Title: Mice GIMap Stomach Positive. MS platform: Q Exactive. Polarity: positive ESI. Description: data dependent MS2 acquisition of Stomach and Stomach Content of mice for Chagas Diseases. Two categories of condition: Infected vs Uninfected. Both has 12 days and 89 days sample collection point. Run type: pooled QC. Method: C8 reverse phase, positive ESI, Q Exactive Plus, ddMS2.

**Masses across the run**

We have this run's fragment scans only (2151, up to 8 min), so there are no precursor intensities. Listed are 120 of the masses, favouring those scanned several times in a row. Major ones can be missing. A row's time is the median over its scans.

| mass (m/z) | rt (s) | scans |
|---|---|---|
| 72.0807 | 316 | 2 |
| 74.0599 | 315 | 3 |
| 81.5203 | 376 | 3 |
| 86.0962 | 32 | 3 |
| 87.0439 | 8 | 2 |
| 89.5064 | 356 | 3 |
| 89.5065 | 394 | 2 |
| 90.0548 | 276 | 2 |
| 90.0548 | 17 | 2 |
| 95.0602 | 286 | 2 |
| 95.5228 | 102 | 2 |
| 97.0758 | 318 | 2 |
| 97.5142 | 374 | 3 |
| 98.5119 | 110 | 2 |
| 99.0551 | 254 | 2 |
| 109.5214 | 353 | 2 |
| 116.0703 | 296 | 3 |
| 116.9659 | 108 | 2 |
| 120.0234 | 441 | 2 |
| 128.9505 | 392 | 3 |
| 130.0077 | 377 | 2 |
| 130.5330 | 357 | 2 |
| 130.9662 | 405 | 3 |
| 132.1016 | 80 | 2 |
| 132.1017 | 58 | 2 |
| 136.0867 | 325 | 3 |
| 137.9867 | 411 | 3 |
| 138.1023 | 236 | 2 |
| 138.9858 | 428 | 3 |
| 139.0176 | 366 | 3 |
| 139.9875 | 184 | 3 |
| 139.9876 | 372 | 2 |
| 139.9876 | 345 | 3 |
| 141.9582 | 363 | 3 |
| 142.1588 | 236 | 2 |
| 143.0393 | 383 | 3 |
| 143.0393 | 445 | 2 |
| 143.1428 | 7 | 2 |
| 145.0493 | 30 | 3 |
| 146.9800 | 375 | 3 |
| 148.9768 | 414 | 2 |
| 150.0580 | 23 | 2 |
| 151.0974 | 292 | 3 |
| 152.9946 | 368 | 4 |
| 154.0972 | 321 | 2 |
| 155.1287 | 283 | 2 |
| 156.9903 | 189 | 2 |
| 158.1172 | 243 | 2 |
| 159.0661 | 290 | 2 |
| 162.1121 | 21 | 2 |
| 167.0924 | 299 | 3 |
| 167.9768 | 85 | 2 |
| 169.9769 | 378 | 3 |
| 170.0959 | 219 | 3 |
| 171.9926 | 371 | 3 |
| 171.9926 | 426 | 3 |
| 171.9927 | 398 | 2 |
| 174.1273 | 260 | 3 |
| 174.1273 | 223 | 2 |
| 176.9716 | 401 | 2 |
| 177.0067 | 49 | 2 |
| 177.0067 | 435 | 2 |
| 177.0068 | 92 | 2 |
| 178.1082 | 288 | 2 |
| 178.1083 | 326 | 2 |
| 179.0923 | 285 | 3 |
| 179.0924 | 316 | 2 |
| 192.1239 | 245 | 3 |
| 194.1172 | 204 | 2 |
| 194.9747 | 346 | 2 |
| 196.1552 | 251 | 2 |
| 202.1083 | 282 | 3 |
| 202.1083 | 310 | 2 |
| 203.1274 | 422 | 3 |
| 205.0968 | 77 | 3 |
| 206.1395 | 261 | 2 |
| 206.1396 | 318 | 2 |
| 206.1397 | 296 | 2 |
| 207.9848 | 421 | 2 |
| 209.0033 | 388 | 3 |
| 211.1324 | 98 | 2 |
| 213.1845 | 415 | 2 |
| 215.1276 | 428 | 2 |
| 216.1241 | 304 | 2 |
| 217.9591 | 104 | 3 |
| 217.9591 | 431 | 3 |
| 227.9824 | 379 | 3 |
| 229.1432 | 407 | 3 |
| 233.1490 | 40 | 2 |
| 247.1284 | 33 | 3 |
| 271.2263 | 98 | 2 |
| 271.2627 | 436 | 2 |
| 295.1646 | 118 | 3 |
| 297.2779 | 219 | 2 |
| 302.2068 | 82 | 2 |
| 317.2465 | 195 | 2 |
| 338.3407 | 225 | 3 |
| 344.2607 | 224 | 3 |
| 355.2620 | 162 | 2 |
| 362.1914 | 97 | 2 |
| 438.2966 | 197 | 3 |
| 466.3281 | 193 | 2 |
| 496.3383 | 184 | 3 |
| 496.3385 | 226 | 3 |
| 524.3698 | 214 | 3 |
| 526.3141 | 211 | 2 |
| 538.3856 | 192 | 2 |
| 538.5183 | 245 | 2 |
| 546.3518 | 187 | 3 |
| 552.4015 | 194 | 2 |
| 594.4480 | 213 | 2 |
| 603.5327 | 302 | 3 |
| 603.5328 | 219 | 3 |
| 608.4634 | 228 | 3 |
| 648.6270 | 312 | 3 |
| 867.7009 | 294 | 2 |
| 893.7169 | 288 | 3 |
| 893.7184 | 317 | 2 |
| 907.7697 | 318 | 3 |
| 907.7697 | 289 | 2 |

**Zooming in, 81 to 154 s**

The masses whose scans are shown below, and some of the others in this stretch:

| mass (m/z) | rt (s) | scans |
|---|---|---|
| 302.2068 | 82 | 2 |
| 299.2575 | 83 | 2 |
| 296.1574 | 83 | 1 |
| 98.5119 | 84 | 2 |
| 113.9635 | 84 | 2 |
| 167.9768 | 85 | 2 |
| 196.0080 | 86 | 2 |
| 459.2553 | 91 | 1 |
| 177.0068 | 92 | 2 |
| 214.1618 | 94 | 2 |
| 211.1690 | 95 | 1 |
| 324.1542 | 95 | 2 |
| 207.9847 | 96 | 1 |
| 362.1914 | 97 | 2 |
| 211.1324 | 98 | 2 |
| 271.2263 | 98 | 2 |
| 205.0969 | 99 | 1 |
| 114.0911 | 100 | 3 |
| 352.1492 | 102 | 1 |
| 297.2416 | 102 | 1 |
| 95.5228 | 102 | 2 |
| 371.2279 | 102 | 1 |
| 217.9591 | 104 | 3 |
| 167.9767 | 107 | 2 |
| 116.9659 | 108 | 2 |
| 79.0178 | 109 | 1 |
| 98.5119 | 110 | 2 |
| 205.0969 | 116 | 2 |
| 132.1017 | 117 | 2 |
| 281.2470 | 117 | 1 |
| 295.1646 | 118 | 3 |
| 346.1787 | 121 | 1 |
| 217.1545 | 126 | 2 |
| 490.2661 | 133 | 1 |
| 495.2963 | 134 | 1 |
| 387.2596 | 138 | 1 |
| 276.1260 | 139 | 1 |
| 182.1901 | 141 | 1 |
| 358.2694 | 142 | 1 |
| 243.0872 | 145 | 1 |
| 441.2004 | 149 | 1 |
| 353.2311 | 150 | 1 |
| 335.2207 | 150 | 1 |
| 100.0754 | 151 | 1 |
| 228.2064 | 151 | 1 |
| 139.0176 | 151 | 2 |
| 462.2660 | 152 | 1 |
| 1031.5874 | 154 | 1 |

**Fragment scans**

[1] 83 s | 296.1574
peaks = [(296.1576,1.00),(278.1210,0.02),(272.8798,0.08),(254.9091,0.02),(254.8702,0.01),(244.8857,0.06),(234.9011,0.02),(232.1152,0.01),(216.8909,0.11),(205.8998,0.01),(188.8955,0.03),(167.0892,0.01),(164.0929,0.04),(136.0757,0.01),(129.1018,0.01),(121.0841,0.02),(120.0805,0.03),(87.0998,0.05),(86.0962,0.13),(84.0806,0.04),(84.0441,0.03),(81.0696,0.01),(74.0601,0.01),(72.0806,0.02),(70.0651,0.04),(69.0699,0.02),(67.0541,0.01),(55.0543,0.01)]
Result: Composition C12H23N3NaO4+; not identified further. This ion alone may not settle the call.

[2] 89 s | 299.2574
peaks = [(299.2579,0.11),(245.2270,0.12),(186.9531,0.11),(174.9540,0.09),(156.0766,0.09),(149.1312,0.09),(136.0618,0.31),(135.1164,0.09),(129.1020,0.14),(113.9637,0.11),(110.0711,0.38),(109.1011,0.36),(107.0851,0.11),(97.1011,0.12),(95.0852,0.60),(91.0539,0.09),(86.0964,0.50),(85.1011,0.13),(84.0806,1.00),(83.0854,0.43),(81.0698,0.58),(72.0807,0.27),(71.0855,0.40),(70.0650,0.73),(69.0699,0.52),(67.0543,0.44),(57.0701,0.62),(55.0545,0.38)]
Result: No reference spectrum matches. No formula scored well. Mass differences fit 3 H2O to 245.2270. Small ions: 109.1011 C8H13+, 97.1011 C7H13+, 95.0852 C7H11+, 91.0539 C7H7+, 86.0964 C5H12N+, 85.1011 C6H13+, 84.0806 C5H10N+, 83.0854 C6H11+, 81.0698 C6H9+, 72.0807 C4H10N+, 71.0855 C5H11+, 70.0650 C4H8N+, 69.0699 C5H9+, 67.0543 C5H7+, 57.0701 C4H9+, 55.0545 C4H7+. Possible markers: 86.0964 (leucine or isoleucine immonium), 84.0806 (lysine or pipecolate immonium), 70.0650 (proline immonium).

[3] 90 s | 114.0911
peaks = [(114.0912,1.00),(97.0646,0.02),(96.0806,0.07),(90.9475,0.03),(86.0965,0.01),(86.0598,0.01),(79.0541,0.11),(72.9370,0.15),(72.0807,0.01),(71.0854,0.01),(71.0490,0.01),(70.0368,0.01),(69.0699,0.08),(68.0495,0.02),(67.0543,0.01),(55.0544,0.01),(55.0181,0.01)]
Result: Tentatively Caprolactam, OC1=NCCCCC1 (C6H11NO, [M+H]+). Estimated probability 0.52.
Peak assignments:
  55.0181 = C3H3O+
  55.0544 = C4H7+
  67.0543 = C5H7+
  68.0495 = C4H6N+
  69.0699 = C5H9+
  72.0807 = C4H10N+
  79.0541 = C6H7+
  86.0965 = C5H12N+
  96.0806 = C6H10N+
  97.0646 = C6H9O+
  114.0912 = C6H12NO+ (precursor)
Possible structures (probability):
  Caprolactam, OC1=NCCCCC1 as [M+H]+: 52%
  Aminocaproic acid, NCCCCCC(=O)O as [M+H-H2O]+: 4%
  other: 44%

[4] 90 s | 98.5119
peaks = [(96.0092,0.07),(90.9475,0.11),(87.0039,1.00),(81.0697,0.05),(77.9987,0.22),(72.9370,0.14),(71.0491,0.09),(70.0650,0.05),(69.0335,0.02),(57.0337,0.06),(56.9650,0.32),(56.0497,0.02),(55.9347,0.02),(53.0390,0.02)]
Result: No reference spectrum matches. No formula scored well.

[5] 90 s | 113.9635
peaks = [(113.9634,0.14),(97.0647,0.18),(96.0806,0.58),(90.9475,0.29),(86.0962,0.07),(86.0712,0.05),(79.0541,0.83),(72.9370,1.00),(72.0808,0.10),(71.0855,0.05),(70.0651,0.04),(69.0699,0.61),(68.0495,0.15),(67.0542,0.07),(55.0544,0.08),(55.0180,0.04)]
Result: Probably not a sample metabolite as such: iron adduct ion, FeC2H4NO+. Estimated probability 0.97.

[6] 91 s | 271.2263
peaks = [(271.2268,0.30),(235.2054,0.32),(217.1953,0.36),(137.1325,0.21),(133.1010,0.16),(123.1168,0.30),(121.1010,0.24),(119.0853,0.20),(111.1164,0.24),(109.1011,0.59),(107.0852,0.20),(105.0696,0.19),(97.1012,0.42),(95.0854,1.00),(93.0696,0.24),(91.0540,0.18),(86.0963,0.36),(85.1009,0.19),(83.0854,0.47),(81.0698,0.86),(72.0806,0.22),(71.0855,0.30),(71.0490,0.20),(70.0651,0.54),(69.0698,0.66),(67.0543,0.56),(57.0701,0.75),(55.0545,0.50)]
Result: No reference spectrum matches. No formula scored well. Mass differences fit 2 H2O to 235.2054, 3 H2O to 217.1953. Small ions: 137.1325 C10H17+, 123.1168 C9H15+, 111.1164 C8H15+, 109.1011 C8H13+, 97.1012 C7H13+, 95.0854 C7H11+, 85.1009 C6H13+, 83.0854 C6H11+, 81.0698 C6H9+, 71.0855 C5H11+, 71.0490 C4H7O+, 70.0651 C4H8N+, 69.0698 C5H9+, 67.0543 C5H7+, 57.0701 C4H9+, 55.0545 C4H7+. Possible markers: 70.0651 (proline immonium).

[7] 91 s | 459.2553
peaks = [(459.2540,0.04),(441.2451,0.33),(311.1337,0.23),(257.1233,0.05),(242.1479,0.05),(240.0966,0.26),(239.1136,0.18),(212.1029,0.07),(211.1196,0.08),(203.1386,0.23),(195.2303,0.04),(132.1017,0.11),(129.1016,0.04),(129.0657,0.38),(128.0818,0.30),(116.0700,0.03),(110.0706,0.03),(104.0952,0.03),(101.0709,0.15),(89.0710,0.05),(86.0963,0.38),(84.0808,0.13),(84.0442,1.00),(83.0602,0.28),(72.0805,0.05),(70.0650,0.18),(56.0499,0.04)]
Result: Ion C19H35N6O7+, likely [M+H]+ of C19H34N6O7; structure open. This scan alone may not settle the call. Estimated probability 0.86.
Peak assignments:
  70.0650 = C4H8N+
  72.0805 = C4H10N+
  83.0602 = C4H7N2+
  84.0442 = C4H6NO+
  84.0808 = C5H10N+
  86.0963 = C5H12N+
  89.0710 = C3H9N2O+
  101.0709 = C4H9N2O+
  128.0818 = C5H10N3O+
  129.0657 = C5H9N2O2+
  132.1017 = C6H14NO2+
  203.1386 = C9H19N2O3+
  212.1029 = C9H14N3O3+
  239.1136 = C10H15N4O3+
  240.0966 = C10H14N3O4+
  257.1233 = C10H17N4O4+
  311.1337 = C13H19N4O5+
  441.2451 = C19H33N6O6+
  459.2540 = C19H35N6O7+ (precursor)

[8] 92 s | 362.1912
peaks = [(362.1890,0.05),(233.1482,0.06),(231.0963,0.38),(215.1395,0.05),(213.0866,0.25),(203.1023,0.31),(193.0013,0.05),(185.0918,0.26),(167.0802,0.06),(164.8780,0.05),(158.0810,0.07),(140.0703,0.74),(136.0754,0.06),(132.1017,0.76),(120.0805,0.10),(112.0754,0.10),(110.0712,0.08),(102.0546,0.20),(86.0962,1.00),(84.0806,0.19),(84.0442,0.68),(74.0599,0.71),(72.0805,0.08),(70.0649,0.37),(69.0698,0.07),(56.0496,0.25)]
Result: Ion C15H28N3O7+, likely [M+H]+ of C15H27N3O7; structure open. Estimated probability 0.97. Likely class: Polypeptides.
Peak assignments:
  56.0496 = C3H6N+
  69.0698 = C5H9+
  70.0649 = C4H8N+
  72.0805 = C4H10N+
  74.0599 = C3H8NO+
  84.0442 = C4H6NO+
  84.0806 = C5H10N+
  86.0962 = C5H12N+
  102.0546 = C4H8NO2+
  110.0712 = C5H8N3+
  112.0754 = C6H10NO+
  120.0805 = C8H10N+
  132.1017 = C6H14NO2+
  136.0754 = C8H10NO+
  140.0703 = C7H10NO2+
  158.0810 = C7H12NO3+
  185.0918 = C8H13N2O3+
  203.1023 = C8H15N2O4+
  213.0866 = C9H13N2O4+
  215.1395 = C10H19N2O3+
  231.0963 = C9H15N2O5+
  233.1482 = C10H21N2O4+
  362.1890 = C15H28N3O7+ (precursor)
Possible structures for C15H27N3O7 [M+H]+ (probability):
  Thr-Glu-Leu, CC(C)CC(NC(=O)C(CCC(=O)O)NC(=O)C(N)C(C)O)C(=O)O: 25%
  Thr-Glu-Ile, CCC(C)C(NC(=O)C(CCC(=O)O)NC(=O)C(N)C(C)O)C(=O)O: 9%
  other: 66%

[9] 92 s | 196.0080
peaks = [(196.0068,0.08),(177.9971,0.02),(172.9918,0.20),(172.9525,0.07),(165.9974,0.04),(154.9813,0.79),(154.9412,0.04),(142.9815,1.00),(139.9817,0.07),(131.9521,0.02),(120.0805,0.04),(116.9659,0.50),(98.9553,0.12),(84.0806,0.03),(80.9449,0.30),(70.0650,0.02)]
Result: Likely inorganic or metal-containing ion. Estimated probability 0.80.

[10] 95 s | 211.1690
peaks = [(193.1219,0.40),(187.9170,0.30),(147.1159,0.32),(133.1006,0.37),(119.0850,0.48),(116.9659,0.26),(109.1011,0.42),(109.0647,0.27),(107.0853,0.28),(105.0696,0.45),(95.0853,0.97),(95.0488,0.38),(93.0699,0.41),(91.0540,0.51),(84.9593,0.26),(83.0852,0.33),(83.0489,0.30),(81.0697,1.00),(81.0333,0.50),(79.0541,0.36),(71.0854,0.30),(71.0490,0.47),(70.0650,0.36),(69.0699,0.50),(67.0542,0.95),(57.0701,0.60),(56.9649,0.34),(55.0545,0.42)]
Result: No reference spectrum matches. No formula scored well. Small ions: 109.1011 C8H13+, 109.0647 C7H9O+, 107.0853 C8H11+, 95.0853 C7H11+, 95.0488 C6H7O+, 93.0699 C7H9+, 83.0852 C6H11+, 83.0489 C5H7O+, 81.0697 C6H9+, 81.0333 C5H5O+, 79.0541 C6H7+, 71.0854 C5H11+, 71.0490 C4H7O+, 69.0699 C5H9+, 67.0542 C5H7+, 57.0701 C4H9+, 55.0545 C4H7+.

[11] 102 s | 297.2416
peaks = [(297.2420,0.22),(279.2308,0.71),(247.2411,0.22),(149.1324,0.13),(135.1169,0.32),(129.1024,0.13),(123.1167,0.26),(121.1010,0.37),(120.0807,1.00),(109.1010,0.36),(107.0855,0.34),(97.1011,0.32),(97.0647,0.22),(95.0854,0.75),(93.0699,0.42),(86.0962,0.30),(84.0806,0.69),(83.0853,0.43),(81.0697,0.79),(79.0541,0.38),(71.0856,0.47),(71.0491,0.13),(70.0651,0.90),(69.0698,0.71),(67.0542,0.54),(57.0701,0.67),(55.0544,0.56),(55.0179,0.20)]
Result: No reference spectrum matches. No formula scored well. Mass differences fit H2O to 279.2308. Small ions: 149.1324 C11H17+, 135.1169 C10H15+, 123.1167 C9H15+, 121.1010 C9H13+, 109.1010 C8H13+, 107.0855 C8H11+, 97.1011 C7H13+, 97.0647 C6H9O+, 95.0854 C7H11+, 93.0699 C7H9+, 86.0962 C5H12N+, 84.0806 C5H10N+, 83.0853 C6H11+, 81.0697 C6H9+, 79.0541 C6H7+, 71.0856 C5H11+, 71.0491 C4H7O+, 70.0651 C4H8N+, 69.0698 C5H9+, 67.0542 C5H7+, 57.0701 C4H9+, 55.0544 C4H7+, 55.0179 C3H3O+. Possible markers: 86.0962 (leucine or isoleucine immonium), 84.0806 (lysine or pipecolate immonium), 70.0651 (proline immonium).

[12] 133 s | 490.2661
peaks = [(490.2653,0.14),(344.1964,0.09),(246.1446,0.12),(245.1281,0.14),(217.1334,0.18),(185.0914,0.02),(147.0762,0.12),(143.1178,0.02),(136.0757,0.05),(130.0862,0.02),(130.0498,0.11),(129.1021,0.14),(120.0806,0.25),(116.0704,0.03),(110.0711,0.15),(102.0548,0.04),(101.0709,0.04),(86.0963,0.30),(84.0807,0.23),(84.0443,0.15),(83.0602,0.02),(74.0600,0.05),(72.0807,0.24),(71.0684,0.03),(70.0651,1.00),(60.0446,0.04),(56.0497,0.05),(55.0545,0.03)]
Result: Ion C24H36N5O6+, likely [M+H]+ of C24H35N5O6; structure open. This scan alone may not settle the call. Estimated probability 0.89.
Peak assignments:
  56.0497 = C3H6N+
  60.0446 = C2H6NO+
  70.0651 = C4H8N+
  72.0807 = C4H10N+
  74.0600 = C3H8NO+
  84.0443 = C4H6NO+
  84.0807 = C5H10N+
  86.0963 = C5H12N+
  102.0548 = C4H8NO2+
  110.0711 = C5H8N3+
  120.0806 = C8H10N+
  129.1021 = C6H13N2O+
  130.0498 = C5H8NO3+
  136.0757 = C8H10NO+
  147.0762 = C5H11N2O3+
  217.1334 = C13H17N2O+
  245.1281 = C14H17N2O2+
  246.1446 = C10H20N3O4+
  344.1964 = C19H26N3O3+
  490.2653 = C24H36N5O6+ (precursor)
Possible structures for C24H35N5O6 [M+H]+ (probability):
  CC(C)C(NC(=O)C(Cc1ccccc1)NC(=O)C1CCCN1)C(=O)NC(CCC(N)=O)C(=O)O (in silico): 18%
  other: 82%

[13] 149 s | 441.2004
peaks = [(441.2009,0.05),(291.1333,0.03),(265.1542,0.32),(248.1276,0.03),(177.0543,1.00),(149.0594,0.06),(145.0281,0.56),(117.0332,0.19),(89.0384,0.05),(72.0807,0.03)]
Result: [M+H]+ of C24H28N2O6. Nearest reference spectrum Diferuloyl putrescine, COc1cc(C=CC(=O)NCCCCNC(=O)C=Cc2ccc(O)c(OC)c2)ccc1O; the fit is partial, so an isomer is as likely. Class: Benzenoids / Phenols.
Peak assignments:
  117.0332 = C8H5O+
  145.0281 = C9H5O2+
  149.0594 = C9H9O2+
  177.0543 = C10H9O3+
  248.1276 = C14H18NO3+
  265.1542 = C14H21N2O3+
  291.1333 = C15H19N2O4+
  441.2009 = C24H29N2O6+ (precursor)

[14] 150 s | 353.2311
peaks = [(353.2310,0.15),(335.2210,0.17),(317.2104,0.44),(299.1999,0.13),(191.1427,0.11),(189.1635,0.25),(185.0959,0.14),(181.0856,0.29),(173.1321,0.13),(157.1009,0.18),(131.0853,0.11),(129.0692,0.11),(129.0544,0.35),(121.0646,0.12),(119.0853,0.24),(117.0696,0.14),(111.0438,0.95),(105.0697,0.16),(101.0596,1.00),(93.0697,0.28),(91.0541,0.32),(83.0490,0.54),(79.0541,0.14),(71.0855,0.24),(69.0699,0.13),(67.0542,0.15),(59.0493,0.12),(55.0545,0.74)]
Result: Composition C20H33O5+; not identified further. Estimated probability 1.00.
Peak assignments:
  55.0545 = C4H7+
  59.0493 = C3H7O+
  67.0542 = C5H7+
  69.0699 = C5H9+
  71.0855 = C5H11+
  79.0541 = C6H7+
  83.0490 = C5H7O+
  91.0541 = C7H7+
  93.0697 = C7H9+
  101.0596 = C5H9O2+
  105.0697 = C8H9+
  111.0438 = C6H7O2+
  117.0696 = C9H9+
  119.0853 = C9H11+
  121.0646 = C8H9O+
  129.0544 = C6H9O3+
  129.0692 = C10H9+
  131.0853 = C10H11+
  157.1009 = C12H13+
  173.1321 = C13H17+
  181.0856 = C10H13O3+
  185.0959 = C13H13O+
  189.1635 = C14H21+
  191.1427 = C13H19O+
  299.1999 = C20H27O2+
  317.2104 = C20H29O3+
  335.2210 = C20H31O4+
  353.2310 = C20H33O5+ (precursor)

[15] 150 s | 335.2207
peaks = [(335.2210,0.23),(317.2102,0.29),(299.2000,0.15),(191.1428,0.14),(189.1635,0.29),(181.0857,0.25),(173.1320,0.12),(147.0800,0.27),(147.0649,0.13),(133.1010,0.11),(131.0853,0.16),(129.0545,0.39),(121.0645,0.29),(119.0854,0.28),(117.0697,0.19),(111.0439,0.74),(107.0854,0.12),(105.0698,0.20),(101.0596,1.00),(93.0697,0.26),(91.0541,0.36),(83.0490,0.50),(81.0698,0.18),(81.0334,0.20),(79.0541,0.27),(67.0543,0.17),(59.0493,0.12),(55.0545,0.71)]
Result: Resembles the [M+H]+ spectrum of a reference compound (CCC=CCC(O)C=CC1C(O)CC2OC(=CCCCC(=O)O)CC21, m/z 351.2166); the precursor differs by -O. 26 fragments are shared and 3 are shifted. Formula C20H30O4, [M+H]+. Reads as one oxygen fewer (a deoxy form). The scaffold is a hypothesis.
Peak assignments:
  55.0545 = C4H7+
  67.0543 = C5H7+
  79.0541 = C6H7+
  81.0698 = C6H9+
  83.0490 = C5H7O+
  91.0541 = C7H7+
  93.0697 = C7H9+
  101.0596 = C5H9O2+
  105.0698 = C8H9+
  107.0854 = C8H11+
  111.0439 = C6H7O2+
  117.0697 = C9H9+
  119.0854 = C9H11+
  121.0645 = C8H9O+
  129.0545 = C6H9O3+
  131.0853 = C10H11+
  147.0649 = C6H11O4+
  147.0800 = C10H11O+
  181.0857 = C10H13O3+
  299.2000 = C20H27O2+
  317.2102 = C20H29O3+
  335.2210 = C20H31O4+ (precursor)

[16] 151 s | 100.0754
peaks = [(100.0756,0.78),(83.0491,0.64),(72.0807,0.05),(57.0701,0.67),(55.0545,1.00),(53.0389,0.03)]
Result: Composition C5H10NO+; not identified further. Estimated probability 1.00.
Peak assignments:
  55.0545 = C4H7+
  57.0701 = C4H9+
  72.0807 = C4H10N+
  83.0491 = C5H7O+
  100.0756 = C5H10NO+ (precursor)

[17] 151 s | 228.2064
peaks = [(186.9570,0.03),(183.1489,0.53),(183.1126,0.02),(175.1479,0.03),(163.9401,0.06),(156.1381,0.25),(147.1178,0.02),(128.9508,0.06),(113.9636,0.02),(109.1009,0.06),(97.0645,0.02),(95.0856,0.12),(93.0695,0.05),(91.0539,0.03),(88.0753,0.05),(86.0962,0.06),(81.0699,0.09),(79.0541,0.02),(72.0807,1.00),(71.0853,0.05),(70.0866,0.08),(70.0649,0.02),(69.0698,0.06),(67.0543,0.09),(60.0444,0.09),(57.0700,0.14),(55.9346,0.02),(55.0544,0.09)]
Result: Composition C12H26N3O+; not identified further. Estimated probability 0.96.
Peak assignments:
  55.0544 = C4H7+
  57.0700 = C4H9+
  60.0444 = C2H6NO+
  67.0543 = C5H7+
  69.0698 = C5H9+
  71.0853 = C5H11+
  72.0807 = C4H10N+
  81.0699 = C6H9+
  86.0962 = C5H12N+
  88.0753 = C4H10NO+
  93.0695 = C7H9+
  95.0856 = C7H11+
  109.1009 = C8H13+
  156.1381 = C9H18NO+
  183.1489 = C10H19N2O+

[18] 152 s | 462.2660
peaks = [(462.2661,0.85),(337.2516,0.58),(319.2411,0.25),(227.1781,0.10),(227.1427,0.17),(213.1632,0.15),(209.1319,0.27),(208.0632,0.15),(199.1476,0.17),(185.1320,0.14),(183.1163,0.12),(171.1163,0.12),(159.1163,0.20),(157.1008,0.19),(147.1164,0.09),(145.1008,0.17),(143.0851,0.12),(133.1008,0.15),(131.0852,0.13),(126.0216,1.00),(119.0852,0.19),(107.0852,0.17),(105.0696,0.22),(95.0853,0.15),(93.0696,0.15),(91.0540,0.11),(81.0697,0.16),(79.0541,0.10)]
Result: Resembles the [M+H-2H2O]+ spectrum of Taurocholic acid (CC(CCC(=O)NCCS(=O)(=O)O)C1CCC2C3C(O)CC4CC(O)CCC4(C)C3CC(O)C12C, m/z 480.2778); the precursor differs by -H2O. 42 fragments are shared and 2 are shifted. That gives C26H40NO4S+.
Peak assignments:
  79.0541 = C6H7+
  81.0697 = C6H9+
  91.0540 = C7H7+
  93.0696 = C7H9+
  95.0853 = C7H11+
  105.0696 = C8H9+
  107.0852 = C8H11+
  119.0852 = C9H11+
  126.0216 = C2H8NO3S+
  131.0852 = C10H11+
  133.1008 = C10H13+
  143.0851 = C11H11+
  145.1008 = C11H13+
  147.1164 = C11H15+
  157.1008 = C12H13+
  159.1163 = C12H15+
  171.1163 = C13H15+
  183.1163 = C14H15+
  185.1320 = C14H17+
  199.1476 = C15H19+
  208.0632 = C7H14NO4S+
  209.1319 = C16H17+
  213.1632 = C16H21+
  227.1781 = C17H23+
  319.2411 = C24H31+
  337.2516 = C24H33O+
  462.2661 = C26H40NO4S+ (precursor)

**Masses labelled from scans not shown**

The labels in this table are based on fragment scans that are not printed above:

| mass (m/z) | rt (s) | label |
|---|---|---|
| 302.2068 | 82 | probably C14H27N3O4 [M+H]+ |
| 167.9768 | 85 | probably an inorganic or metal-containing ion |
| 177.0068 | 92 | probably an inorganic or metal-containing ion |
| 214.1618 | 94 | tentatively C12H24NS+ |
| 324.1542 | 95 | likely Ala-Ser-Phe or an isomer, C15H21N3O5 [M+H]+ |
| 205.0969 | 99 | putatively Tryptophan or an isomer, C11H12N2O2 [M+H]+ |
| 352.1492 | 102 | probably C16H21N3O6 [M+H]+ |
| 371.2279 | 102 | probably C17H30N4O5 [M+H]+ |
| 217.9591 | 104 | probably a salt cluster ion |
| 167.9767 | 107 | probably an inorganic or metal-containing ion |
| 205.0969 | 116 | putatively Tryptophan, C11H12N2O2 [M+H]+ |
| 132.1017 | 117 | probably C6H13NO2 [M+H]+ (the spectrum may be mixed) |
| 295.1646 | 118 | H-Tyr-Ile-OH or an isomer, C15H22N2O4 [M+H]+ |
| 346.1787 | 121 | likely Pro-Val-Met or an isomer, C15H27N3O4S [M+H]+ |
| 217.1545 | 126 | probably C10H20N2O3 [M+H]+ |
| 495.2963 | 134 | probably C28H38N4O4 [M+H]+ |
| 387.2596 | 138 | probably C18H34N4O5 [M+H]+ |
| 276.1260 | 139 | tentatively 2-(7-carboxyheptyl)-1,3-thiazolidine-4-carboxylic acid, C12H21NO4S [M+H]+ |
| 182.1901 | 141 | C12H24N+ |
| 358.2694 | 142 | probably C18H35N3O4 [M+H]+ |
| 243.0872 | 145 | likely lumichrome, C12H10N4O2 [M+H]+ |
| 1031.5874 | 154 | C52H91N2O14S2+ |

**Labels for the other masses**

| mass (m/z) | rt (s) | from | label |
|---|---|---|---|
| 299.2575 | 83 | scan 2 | unknown |
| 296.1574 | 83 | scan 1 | probably C12H23N3NaO4+ |
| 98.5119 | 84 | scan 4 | unknown |
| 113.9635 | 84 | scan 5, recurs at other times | probably an iron adduct ion (perhaps background, or a peak's tail) |
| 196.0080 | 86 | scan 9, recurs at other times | probably an inorganic or metal-containing ion (perhaps background, or a peak's tail) |
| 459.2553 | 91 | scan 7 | probably C19H34N6O7 [M+H]+ |
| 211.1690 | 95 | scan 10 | unknown |
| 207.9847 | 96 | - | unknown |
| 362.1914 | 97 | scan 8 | probably C15H27N3O7 [M+H]+ |
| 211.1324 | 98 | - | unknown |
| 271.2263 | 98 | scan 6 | unknown |
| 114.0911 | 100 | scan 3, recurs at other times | tentatively Caprolactam, C6H11NO [M+H]+, usually a lab contaminant (perhaps background, or a peak's tail) |
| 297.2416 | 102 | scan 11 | unknown |
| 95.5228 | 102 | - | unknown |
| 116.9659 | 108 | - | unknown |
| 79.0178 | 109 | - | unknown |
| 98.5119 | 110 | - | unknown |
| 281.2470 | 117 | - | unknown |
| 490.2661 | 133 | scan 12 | probably C24H35N5O6 [M+H]+ |
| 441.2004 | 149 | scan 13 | tentatively Diferuloyl putrescine or an isomer, C24H28N2O6 [M+H]+ |
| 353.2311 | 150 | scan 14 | C20H33O5+ |
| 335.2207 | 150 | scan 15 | probably C20H30O4 [M+H]+ |
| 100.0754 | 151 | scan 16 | C5H10NO+ |
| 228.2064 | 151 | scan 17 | C12H26N3O+ |
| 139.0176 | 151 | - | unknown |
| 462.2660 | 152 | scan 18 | C26H40NO4S+ |